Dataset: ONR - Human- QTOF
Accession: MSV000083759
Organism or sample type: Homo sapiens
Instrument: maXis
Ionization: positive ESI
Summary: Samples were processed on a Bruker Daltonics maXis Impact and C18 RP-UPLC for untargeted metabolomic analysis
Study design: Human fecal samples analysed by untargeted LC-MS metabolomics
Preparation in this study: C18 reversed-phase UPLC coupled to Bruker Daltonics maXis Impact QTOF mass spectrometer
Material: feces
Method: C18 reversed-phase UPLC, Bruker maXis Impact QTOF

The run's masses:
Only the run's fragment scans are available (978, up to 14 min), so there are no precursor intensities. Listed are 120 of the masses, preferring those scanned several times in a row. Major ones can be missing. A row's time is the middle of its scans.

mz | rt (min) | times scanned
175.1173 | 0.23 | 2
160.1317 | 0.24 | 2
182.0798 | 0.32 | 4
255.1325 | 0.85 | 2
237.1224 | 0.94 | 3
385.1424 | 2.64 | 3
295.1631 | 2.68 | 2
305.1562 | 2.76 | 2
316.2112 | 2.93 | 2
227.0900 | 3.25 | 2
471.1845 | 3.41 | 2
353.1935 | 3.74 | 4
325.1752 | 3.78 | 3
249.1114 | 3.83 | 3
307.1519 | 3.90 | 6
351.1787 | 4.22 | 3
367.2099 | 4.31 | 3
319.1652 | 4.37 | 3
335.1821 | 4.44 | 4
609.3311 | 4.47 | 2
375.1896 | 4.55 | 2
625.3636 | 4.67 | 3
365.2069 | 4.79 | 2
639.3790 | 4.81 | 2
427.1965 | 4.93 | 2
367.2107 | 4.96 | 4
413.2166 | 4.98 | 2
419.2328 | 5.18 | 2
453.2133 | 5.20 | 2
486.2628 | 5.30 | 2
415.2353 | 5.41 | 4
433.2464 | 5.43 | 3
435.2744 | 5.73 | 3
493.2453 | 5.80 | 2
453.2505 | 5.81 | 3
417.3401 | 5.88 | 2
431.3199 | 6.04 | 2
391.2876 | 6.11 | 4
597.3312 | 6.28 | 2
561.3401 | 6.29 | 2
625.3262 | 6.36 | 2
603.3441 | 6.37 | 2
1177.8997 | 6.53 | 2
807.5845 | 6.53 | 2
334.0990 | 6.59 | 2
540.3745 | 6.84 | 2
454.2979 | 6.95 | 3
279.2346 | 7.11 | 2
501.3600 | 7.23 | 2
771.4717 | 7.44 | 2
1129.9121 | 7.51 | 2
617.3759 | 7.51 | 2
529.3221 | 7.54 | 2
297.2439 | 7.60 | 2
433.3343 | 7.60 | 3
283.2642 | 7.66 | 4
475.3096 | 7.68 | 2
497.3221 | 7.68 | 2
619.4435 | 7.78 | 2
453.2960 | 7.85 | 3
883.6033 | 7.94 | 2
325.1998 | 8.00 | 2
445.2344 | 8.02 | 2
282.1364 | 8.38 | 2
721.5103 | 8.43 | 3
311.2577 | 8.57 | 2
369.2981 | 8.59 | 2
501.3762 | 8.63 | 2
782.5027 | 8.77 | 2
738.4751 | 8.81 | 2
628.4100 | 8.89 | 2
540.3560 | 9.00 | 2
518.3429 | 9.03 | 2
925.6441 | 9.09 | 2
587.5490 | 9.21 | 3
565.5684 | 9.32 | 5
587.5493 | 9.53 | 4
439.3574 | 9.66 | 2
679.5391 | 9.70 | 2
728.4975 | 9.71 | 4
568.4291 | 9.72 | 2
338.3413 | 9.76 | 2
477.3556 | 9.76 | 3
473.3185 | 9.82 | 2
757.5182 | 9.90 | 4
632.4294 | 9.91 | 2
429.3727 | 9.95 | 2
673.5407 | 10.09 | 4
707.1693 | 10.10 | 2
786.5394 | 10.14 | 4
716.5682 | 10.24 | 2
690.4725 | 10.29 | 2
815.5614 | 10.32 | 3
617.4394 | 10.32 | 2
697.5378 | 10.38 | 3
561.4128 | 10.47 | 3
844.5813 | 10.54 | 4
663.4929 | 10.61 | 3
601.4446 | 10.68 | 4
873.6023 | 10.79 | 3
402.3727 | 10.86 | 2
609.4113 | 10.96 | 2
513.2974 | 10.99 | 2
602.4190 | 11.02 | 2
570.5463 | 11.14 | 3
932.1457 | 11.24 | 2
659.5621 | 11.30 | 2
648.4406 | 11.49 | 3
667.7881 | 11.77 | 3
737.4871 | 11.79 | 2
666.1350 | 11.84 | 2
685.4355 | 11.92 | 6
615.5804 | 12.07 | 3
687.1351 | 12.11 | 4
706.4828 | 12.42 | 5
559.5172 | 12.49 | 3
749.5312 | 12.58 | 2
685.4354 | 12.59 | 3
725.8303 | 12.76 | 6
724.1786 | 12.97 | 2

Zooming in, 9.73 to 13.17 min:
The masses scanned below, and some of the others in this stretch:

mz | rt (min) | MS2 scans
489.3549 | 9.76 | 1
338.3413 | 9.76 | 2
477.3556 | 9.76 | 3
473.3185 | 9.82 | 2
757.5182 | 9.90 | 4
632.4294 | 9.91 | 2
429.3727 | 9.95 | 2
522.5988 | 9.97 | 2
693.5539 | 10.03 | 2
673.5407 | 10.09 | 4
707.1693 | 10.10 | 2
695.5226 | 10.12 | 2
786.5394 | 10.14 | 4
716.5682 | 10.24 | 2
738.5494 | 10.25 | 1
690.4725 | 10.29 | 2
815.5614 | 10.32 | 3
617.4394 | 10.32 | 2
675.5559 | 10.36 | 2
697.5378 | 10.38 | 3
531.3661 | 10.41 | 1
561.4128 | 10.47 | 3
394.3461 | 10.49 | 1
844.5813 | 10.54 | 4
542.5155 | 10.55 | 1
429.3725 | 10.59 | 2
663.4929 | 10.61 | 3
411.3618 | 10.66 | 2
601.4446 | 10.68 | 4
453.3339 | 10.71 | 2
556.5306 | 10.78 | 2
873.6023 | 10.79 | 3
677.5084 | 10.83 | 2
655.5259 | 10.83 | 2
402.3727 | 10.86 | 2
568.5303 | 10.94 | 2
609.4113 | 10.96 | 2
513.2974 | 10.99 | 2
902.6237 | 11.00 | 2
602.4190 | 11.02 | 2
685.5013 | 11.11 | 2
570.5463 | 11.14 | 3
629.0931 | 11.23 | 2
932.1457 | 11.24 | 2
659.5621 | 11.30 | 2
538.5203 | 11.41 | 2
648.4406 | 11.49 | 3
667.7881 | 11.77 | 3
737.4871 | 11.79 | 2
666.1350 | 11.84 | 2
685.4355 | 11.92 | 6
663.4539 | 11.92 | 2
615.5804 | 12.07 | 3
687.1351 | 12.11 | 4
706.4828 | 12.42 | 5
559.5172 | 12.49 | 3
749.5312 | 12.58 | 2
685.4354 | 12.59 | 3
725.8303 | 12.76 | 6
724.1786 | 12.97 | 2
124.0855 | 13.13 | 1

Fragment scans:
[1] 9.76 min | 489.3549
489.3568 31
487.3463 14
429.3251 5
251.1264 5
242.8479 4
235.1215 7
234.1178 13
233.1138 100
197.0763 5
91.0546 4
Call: Assigned ions: 197.0763 C8H14NaO4+, 91.0546 C7H7+. Ion C28H50NaO5+, likely [M+Na]+ of C28H50O5; structure open.

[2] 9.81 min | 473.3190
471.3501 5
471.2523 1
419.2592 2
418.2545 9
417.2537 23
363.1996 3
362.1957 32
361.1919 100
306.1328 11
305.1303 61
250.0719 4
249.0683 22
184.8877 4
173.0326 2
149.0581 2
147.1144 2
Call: Peaks explained: 417.2537 C25H38O3P+, 361.1919 C21H30O3P+, 305.1303 C17H22O3P+. Ion C29H46O3P+, likely [M+H]+ of C29H45O3P; structure open.
Ranked candidates for C29H45O3P [M+H]+:
  0.25 CC(C)(C)c1ccc(OP(C)(=O)Oc2ccc(C(C)(C)C)cc2C(C)(C)C)c(C(C)(C)C)c1
  0.14 bis(2,4-ditert-butylphenyl) methyl phosphite, COP(Oc1ccc(C(C)(C)C)cc1C(C)(C)C)Oc1ccc(C(C)(C)C)cc1C(C)(C)C
  0.11 Cc1cc(C(C)(C)C)c(OP(O)Oc2ccc(C(C)(C)C)cc2C(C)(C)C)c(C(C)(C)C)c1
  0.50 not listed

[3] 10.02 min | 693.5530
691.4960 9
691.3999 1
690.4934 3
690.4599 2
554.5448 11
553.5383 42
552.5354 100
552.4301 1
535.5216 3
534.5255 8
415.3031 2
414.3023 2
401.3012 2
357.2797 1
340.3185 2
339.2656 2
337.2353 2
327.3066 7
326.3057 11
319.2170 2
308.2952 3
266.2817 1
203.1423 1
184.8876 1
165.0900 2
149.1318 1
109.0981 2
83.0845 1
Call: [M+H]+ of PE-Cer 35:0;O3, C37H77N2O7P.

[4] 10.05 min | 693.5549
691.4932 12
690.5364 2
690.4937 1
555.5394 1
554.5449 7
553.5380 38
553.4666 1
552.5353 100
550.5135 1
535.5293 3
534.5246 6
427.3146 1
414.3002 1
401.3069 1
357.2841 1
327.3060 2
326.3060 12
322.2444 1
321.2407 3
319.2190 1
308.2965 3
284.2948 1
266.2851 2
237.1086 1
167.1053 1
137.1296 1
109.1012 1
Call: Assigned product ions: 552.5353 C35H70NO3+, 534.5246 C35H68NO2+, 326.3060 C20H40NO2+. [M+H]+ of PE-Cer 35:0;O3, C37H77N2O7P.

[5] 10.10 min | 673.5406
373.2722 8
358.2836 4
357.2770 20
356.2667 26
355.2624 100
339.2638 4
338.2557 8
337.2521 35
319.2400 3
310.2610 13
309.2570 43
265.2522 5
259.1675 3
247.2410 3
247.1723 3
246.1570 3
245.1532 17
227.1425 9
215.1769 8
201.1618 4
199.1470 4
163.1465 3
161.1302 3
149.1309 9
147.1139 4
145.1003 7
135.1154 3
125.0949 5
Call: Peaks explained: 357.2770 C24H37O2+, 355.2624 C24H35O2+, 337.2521 C24H33O+, 309.2570 C23H33+. Ion C42H73O6+, likely [M+H]+ of C42H72O6; structure open.
Ranked candidates for C42H72O6 [M+H]+:
  0.09 CCCCCCC(O)CCCCCCCCCCC(=O)OC1CCC2(C)C(CCC3C2CC(=O)C2(C)C(C(C)CCC(=O)O)CCC32)C1 (in silico)
  0.07 CCCCCCCCC=CCCCCCCCC(=O)OC1CCC2(C)C(C1)CC(O)C1C2CC(O)C2(C)C(C(C)CCC(=O)O)CCC12
  0.84 not listed

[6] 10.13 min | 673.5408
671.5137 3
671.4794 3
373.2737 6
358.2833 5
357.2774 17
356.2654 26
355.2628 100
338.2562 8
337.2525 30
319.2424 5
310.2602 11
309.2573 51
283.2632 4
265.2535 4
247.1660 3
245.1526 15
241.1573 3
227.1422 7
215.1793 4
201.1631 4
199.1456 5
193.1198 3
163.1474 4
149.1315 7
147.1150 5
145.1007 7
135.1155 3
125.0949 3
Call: Assigned ions: 355.2628 C24H35O2+, 337.2525 C24H33O+, 309.2573 C23H33+. Ion C42H73O6+, likely [M+H]+ of C42H72O6; structure open.
Ranked candidates for C42H72O6 [M+H]+:
  0.09 CCCCCCC(O)CCCCCCCCCCC(=O)OC1CCC2(C)C(CCC3C2CC(=O)C2(C)C(C(C)CCC(=O)O)CCC32)C1 (in silico)
  0.07 CCCCCCCCC=CCCCCCCCC(=O)OC1CCC2(C)C(C1)CC(O)C1C2CC(O)C2(C)C(C(C)CCC(=O)O)CCC12
  0.84 not listed

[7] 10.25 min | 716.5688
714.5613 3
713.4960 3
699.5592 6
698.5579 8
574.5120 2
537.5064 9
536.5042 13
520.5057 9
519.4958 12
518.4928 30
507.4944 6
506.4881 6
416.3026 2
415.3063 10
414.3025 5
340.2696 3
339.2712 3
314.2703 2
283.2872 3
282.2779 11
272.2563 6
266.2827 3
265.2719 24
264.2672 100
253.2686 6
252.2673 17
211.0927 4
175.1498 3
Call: Fragments: 536.5042 C34H66NO3+, 518.4928 C34H64NO2+, 415.3063 C23H43O6+, 282.2779 C18H36NO+, 264.2672 C18H34N+, 252.2673 C17H34N+. Ion C40H78NO9+, likely [M+H]+ of C40H77NO9; structure open. Likely class: Sphingolipids.

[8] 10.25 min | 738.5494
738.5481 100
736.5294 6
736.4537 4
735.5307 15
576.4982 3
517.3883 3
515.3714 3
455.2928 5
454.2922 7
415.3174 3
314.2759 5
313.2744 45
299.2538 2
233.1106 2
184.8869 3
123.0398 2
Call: Elutes with scan 7, and together they fit one molecule, C40H77NO9, as [M+H]+ there and [M+Na]+ here. [M+Na]+ of HexCer 34:1;O3, C40H77NO9. This ion alone may not settle the call.

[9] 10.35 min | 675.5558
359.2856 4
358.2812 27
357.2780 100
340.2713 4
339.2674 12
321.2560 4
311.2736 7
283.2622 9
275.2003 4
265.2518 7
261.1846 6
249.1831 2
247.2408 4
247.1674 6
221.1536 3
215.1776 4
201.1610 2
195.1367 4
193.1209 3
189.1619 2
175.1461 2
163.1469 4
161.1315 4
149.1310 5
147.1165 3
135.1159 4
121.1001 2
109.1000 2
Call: Assigned product ions: 357.2780 C24H37O2+, 339.2674 C24H35O+. Ion formula C42H75O6+; adduct and structure open.

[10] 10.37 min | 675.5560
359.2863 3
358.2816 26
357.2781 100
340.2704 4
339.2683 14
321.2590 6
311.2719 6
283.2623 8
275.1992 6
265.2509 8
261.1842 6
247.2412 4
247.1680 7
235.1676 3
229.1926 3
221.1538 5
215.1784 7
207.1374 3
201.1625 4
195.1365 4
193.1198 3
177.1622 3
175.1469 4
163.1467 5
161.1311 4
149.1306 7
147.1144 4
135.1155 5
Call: Peaks explained: 357.2781 C24H37O2+, 339.2683 C24H35O+, 283.2623 C18H35O2+, 265.2509 C18H33O+, 247.1680 C16H23O2+, 215.1784 C16H23+. Ion formula C42H75O6+; adduct and structure open. Likely class: Steroids and steroid derivatives.

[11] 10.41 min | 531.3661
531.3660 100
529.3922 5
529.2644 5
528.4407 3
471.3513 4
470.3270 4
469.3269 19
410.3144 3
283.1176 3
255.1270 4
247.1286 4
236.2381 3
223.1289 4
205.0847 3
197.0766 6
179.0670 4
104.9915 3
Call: Peaks explained: 197.0766 C8H14NaO4+, 179.0670 C8H12NaO3+. Best ion formula, uncertain: C30H52NaO6+.

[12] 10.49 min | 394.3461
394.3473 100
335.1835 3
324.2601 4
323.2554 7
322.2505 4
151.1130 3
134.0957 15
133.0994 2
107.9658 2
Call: [M+H]+ of C28H43N, probably DODPA, CC(C)(C)CC(C)(C)c1ccc(Nc2ccc(C(C)(C)CC(C)(C)C)cc2)cc1. This scan alone may not settle the call.
Ranked candidates for C28H43N [M+H]+:
  0.72 DODPA, CC(C)(C)CC(C)(C)c1ccc(Nc2ccc(C(C)(C)CC(C)(C)C)cc2)cc1
  0.05 CCC(C)CC(C)(C)c1ccc(Nc2ccc(C(C)(C)CC(C)(C)C)cc2)cc1
  0.23 not listed

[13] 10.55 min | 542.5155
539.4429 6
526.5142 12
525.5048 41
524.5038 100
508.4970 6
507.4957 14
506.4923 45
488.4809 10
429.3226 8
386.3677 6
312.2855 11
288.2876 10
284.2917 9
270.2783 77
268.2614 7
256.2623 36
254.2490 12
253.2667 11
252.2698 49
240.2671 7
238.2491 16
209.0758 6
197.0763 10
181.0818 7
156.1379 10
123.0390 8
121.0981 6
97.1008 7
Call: Fragment formulas: 524.5038 C33H66NO3+, 270.2783 C17H36NO+. Ion C33H68NO4+, likely [M+H]+ of C33H67NO4; structure open.

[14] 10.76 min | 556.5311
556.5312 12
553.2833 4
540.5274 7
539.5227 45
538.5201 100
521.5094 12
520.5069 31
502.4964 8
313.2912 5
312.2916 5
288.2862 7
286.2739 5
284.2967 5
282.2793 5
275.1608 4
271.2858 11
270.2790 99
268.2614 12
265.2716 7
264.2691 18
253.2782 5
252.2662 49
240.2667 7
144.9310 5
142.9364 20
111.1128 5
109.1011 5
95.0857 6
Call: Assigned product ions: 538.5201 C34H68NO3+, 520.5069 C34H66NO2+, 270.2790 C17H36NO+, 252.2662 C17H34N+. Ion C34H70NO4+, likely [M+H]+ of C34H69NO4; structure open.

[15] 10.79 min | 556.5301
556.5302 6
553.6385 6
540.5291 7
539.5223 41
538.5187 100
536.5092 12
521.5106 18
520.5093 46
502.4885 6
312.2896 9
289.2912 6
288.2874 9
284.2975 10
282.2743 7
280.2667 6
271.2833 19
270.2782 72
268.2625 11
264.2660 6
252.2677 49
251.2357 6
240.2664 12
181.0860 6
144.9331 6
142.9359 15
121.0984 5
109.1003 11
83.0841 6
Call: Assigned product ions: 538.5187 C34H68NO3+, 520.5093 C34H66NO2+, 270.2782 C17H36NO+, 268.2625 C17H34NO+, 252.2677 C17H34N+, 240.2664 C16H34N+. Ion C34H70NO4+, likely [M+H]+ of C34H69NO4; structure open.

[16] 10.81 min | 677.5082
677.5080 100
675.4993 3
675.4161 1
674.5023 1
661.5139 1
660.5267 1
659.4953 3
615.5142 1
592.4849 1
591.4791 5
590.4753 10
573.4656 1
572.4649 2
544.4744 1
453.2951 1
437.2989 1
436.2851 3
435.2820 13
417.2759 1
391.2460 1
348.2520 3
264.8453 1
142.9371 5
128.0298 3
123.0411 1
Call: Peaks explained: 659.4953 C37H68N2NaO6+, 544.4744 C35H62NO3+, 435.2820 C22H40N2NaO5+, 417.2759 C20H42NaO7+, 128.0298 C3H7NNaO3+. Ion C37H70N2NaO7+, likely [M+Na]+ of C37H70N2O7; structure open.
Ranked candidates for C37H70N2O7 [M+Na]+:
  0.48 CC(C)CCCCCCCCCCCC(=O)OC(CCCCCCCCCCCC(C)C)CC(=O)NCC(=O)NC(CO)C(=O)O
  0.07 NAGlySer 15:0/17:0, CCCCCCCCCCCCCCC(=O)OC(CCCCCCCC)CCCCCCCC(=O)NCC(=O)NC(CO)C(=O)O
  0.05 CCCC(C)CCCCCCCCCC(CC(=O)NCC(=O)NC(CO)C(=O)O)OC(=O)CCCCCCCCCCCC(C)C
  0.40 not listed

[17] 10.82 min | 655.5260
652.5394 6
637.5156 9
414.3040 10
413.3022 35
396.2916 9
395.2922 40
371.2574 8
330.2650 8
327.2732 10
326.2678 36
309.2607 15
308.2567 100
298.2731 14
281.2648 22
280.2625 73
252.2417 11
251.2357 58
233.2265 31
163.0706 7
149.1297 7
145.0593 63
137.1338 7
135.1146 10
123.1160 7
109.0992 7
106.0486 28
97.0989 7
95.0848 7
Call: Elutes with scan 16, and the two masses fit one molecule, C37H70N2O7, as [M+Na]+ there and [M+H]+ here. That would make the ion C37H71N2O7+.
Ranked candidates for C37H70N2O7 [M+H]+:
  0.49 CC(C)CCCCCCCCCCCC(=O)OC(CCCCCCCCCCCC(C)C)CC(=O)NCC(=O)NC(CO)C(=O)O
  0.05 NAGlySer 15:0/17:0, CCCCCCCCCCCCCCC(=O)OC(CCCCCCCC)CCCCCCCC(=O)NCC(=O)NC(CO)C(=O)O
  0.46 not listed

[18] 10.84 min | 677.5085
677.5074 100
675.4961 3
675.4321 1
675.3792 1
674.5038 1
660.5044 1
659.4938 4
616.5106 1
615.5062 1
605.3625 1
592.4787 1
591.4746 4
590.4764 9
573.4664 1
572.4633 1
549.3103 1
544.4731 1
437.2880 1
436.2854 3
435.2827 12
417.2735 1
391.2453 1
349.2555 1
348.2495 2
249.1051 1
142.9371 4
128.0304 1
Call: Assigned product ions: 659.4938 C37H68N2NaO6+, 615.5062 C36H68N2NaO4+, 435.2827 C22H40N2NaO5+. Ion C37H70N2NaO7+, likely [M+Na]+ of C37H70N2O7; structure open.
Ranked candidates for C37H70N2O7 [M+Na]+:
  0.48 CC(C)CCCCCCCCCCCC(=O)OC(CCCCCCCCCCCC(C)C)CC(=O)NCC(=O)NC(CO)C(=O)O
  0.07 NAGlySer 15:0/17:0, CCCCCCCCCCCCCCC(=O)OC(CCCCCCCC)CCCCCCCC(=O)NCC(=O)NC(CO)C(=O)O
  0.05 CCCC(C)CCCCCCCCCC(CC(=O)NCC(=O)NC(CO)C(=O)O)OC(=O)CCCCCCCCCCCC(C)C
  0.40 not listed

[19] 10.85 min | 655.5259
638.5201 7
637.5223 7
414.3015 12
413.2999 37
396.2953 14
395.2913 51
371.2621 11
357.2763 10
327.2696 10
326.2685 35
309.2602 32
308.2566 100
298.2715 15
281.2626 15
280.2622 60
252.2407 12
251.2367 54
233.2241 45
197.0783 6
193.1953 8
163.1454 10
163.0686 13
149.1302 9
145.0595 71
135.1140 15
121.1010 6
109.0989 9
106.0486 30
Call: Comes out with scan 16, and the two masses fit one molecule, C37H70N2O7, as [M+Na]+ there and [M+H]+ here. That would make the ion C37H71N2O7+.
Ranked candidates for C37H70N2O7 [M+H]+:
  0.49 CC(C)CCCCCCCCCCCC(=O)OC(CCCCCCCCCCCC(C)C)CC(=O)NCC(=O)NC(CO)C(=O)O
  0.05 NAGlySer 15:0/17:0, CCCCCCCCCCCCCCC(=O)OC(CCCCCCCC)CCCCCCCC(=O)NCC(=O)NC(CO)C(=O)O
  0.46 not listed

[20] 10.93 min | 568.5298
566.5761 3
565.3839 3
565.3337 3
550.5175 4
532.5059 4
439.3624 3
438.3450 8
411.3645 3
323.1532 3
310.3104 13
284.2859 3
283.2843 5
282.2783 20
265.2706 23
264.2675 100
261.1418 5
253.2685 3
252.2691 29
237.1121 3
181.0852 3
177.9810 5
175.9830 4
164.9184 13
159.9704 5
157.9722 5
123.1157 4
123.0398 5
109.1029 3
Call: Assigned ions: 532.5059 C35H66NO2+, 310.3104 C20H40NO+, 282.2783 C18H36NO+, 264.2675 C18H34N+, 252.2691 C17H34N+, 123.1157 C9H15+. Ion C35H70NO4+, likely [M+H]+ of C35H69NO4; structure open.
Ranked candidates for C35H69NO4 [M+H]+:
  0.18 CCCCCCCCCCCCCC=CC(O)C(CO)NC(=O)CCCCCCCCCCCCCCCOC
  0.82 not listed

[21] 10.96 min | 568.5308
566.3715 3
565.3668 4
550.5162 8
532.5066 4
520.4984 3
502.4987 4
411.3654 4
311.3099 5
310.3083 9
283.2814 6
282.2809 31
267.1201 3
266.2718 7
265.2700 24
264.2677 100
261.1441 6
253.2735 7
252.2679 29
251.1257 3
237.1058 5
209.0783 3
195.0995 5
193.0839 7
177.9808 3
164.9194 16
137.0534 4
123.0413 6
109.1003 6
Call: Fragment formulas: 282.2809 C18H36NO+, 264.2677 C18H34N+. Ion C35H70NO4+, likely [M+H]+ of C35H69NO4; structure open. Likely class: Sphingolipids.
Ranked candidates for C35H69NO4 [M+H]+:
  0.18 CCCCCCCCCCCCCC=CC(O)C(CO)NC(=O)CCCCCCCCCCCCCCCOC
  0.82 not listed

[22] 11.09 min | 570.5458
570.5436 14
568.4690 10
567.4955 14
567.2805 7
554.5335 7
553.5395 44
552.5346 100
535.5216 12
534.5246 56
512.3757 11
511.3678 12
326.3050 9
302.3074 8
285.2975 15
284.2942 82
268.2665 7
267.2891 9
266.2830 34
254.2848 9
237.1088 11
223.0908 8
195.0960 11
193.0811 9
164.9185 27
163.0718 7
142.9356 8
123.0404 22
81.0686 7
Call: Assigned ions: 552.5346 C35H70NO3+, 534.5246 C35H68NO2+, 284.2942 C18H38NO+. [M+H]+ of Cer 35:0;O3, C35H71NO4.

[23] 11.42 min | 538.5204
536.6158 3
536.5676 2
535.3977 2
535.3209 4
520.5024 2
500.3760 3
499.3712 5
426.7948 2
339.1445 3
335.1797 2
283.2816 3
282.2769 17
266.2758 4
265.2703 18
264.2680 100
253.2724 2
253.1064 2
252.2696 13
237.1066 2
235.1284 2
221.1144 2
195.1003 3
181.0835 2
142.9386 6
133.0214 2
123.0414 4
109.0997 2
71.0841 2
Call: Fragments: 282.2769 C18H36NO+, 264.2680 C18H34N+, 252.2696 C17H34N+. Probably Cer 34:1;O2, C34H67NO3, as [M+H]+.

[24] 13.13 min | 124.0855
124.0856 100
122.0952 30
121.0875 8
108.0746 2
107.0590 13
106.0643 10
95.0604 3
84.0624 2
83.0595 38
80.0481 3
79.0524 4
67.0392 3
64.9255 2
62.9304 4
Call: Neutral losses: NH3 to 107.0590. Fragments: 107.0590 C6H7N2+, 95.0604 C5H7N2+, 83.0595 C4H7N2+, 80.0481 C5H6N+. Ion formula C6H10N3+; adduct and structure open.

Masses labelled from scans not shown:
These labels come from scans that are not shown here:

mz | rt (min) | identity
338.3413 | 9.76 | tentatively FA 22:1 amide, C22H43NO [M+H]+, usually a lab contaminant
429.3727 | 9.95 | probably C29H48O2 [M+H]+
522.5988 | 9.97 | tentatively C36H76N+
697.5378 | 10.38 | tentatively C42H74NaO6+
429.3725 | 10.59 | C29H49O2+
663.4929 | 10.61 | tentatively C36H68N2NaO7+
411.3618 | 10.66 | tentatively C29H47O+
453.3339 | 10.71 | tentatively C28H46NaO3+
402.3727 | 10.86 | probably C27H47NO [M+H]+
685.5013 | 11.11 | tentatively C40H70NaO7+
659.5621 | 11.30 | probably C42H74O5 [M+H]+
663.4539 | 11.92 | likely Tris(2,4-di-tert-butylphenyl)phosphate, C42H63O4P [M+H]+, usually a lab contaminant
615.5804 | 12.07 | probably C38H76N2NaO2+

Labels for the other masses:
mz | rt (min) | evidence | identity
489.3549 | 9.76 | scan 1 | probably C28H50O5 [M+Na]+
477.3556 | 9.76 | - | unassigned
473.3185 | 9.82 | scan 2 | probably C29H45O3P [M+H]+
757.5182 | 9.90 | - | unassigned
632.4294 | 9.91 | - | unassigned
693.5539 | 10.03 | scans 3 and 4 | PE-Cer 35:0;O3, C37H77N2O7P [M+H]+
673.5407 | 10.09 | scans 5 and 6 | probably C42H72O6 [M+H]+
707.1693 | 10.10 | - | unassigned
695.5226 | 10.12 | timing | probably [M+Na]+ of the molecule that gives 673.5407 (C42H72O6)
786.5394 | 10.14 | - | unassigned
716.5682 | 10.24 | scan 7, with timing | probably [M+H]+ of the molecule that gives 738.5494 (likely HexCer 34:1;O3)
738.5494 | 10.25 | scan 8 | likely HexCer 34:1;O3, C40H77NO9 [M+Na]+
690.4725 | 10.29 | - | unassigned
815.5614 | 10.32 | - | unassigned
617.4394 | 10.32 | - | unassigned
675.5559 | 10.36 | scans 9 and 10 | C42H75O6+
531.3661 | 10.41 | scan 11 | tentatively C30H52NaO6+
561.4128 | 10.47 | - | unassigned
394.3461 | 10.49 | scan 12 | likely DODPA, C28H43N [M+H]+, usually a lab contaminant
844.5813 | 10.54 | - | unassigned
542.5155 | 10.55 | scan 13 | probably C33H67NO4 [M+H]+
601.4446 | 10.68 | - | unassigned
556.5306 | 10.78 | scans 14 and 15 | probably C34H69NO4 [M+H]+
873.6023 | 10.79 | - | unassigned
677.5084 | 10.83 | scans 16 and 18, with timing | probably [M+Na]+ of the molecule that gives 655.5259 (C37H70N2O7)
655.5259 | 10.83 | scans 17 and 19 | probably C37H70N2O7 [M+H]+
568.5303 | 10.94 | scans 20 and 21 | probably C35H69NO4 [M+H]+
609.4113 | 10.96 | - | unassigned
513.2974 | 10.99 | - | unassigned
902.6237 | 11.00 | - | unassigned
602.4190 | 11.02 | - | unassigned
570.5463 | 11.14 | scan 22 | Cer 35:0;O3, C35H71NO4 [M+H]+
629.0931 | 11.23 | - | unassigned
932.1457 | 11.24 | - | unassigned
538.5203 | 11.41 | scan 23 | likely Cer 34:1;O2, C34H67NO3 [M+H]+
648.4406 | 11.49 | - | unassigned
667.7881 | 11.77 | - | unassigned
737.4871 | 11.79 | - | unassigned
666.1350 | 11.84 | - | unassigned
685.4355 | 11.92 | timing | probably [M+Na]+ of the molecule that gives 663.4539 (likely Tris(2,4-di-tert-butylphenyl)phosphate), usually a lab contaminant
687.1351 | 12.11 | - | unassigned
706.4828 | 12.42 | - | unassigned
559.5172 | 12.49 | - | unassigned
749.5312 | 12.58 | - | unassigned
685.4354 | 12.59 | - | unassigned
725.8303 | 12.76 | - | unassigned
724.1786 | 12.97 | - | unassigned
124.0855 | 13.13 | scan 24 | probably C6H10N3+

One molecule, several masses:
- At 10.09 min, 2 masses probably come from one molecule, C42H72O6: 673.5407 [M+H]+ and 695.5226 [M+Na]+.
- At 10.25 min, 2 masses probably come from one molecule, likely HexCer 34:1;O3 (C40H77NO9): 738.5494 [M+Na]+ and 716.5682 [M+H]+.
- At 10.83 min, 2 masses probably come from one molecule, C37H70N2O7: 655.5259 [M+H]+ and 677.5084 [M+Na]+.
- At 11.92 min, 2 masses probably come from one molecule, likely Tris(2,4-di-tert-butylphenyl)phosphate (C42H63O4P), usually a lab contaminant: 663.4539 [M+H]+ and 685.4355 [M+Na]+.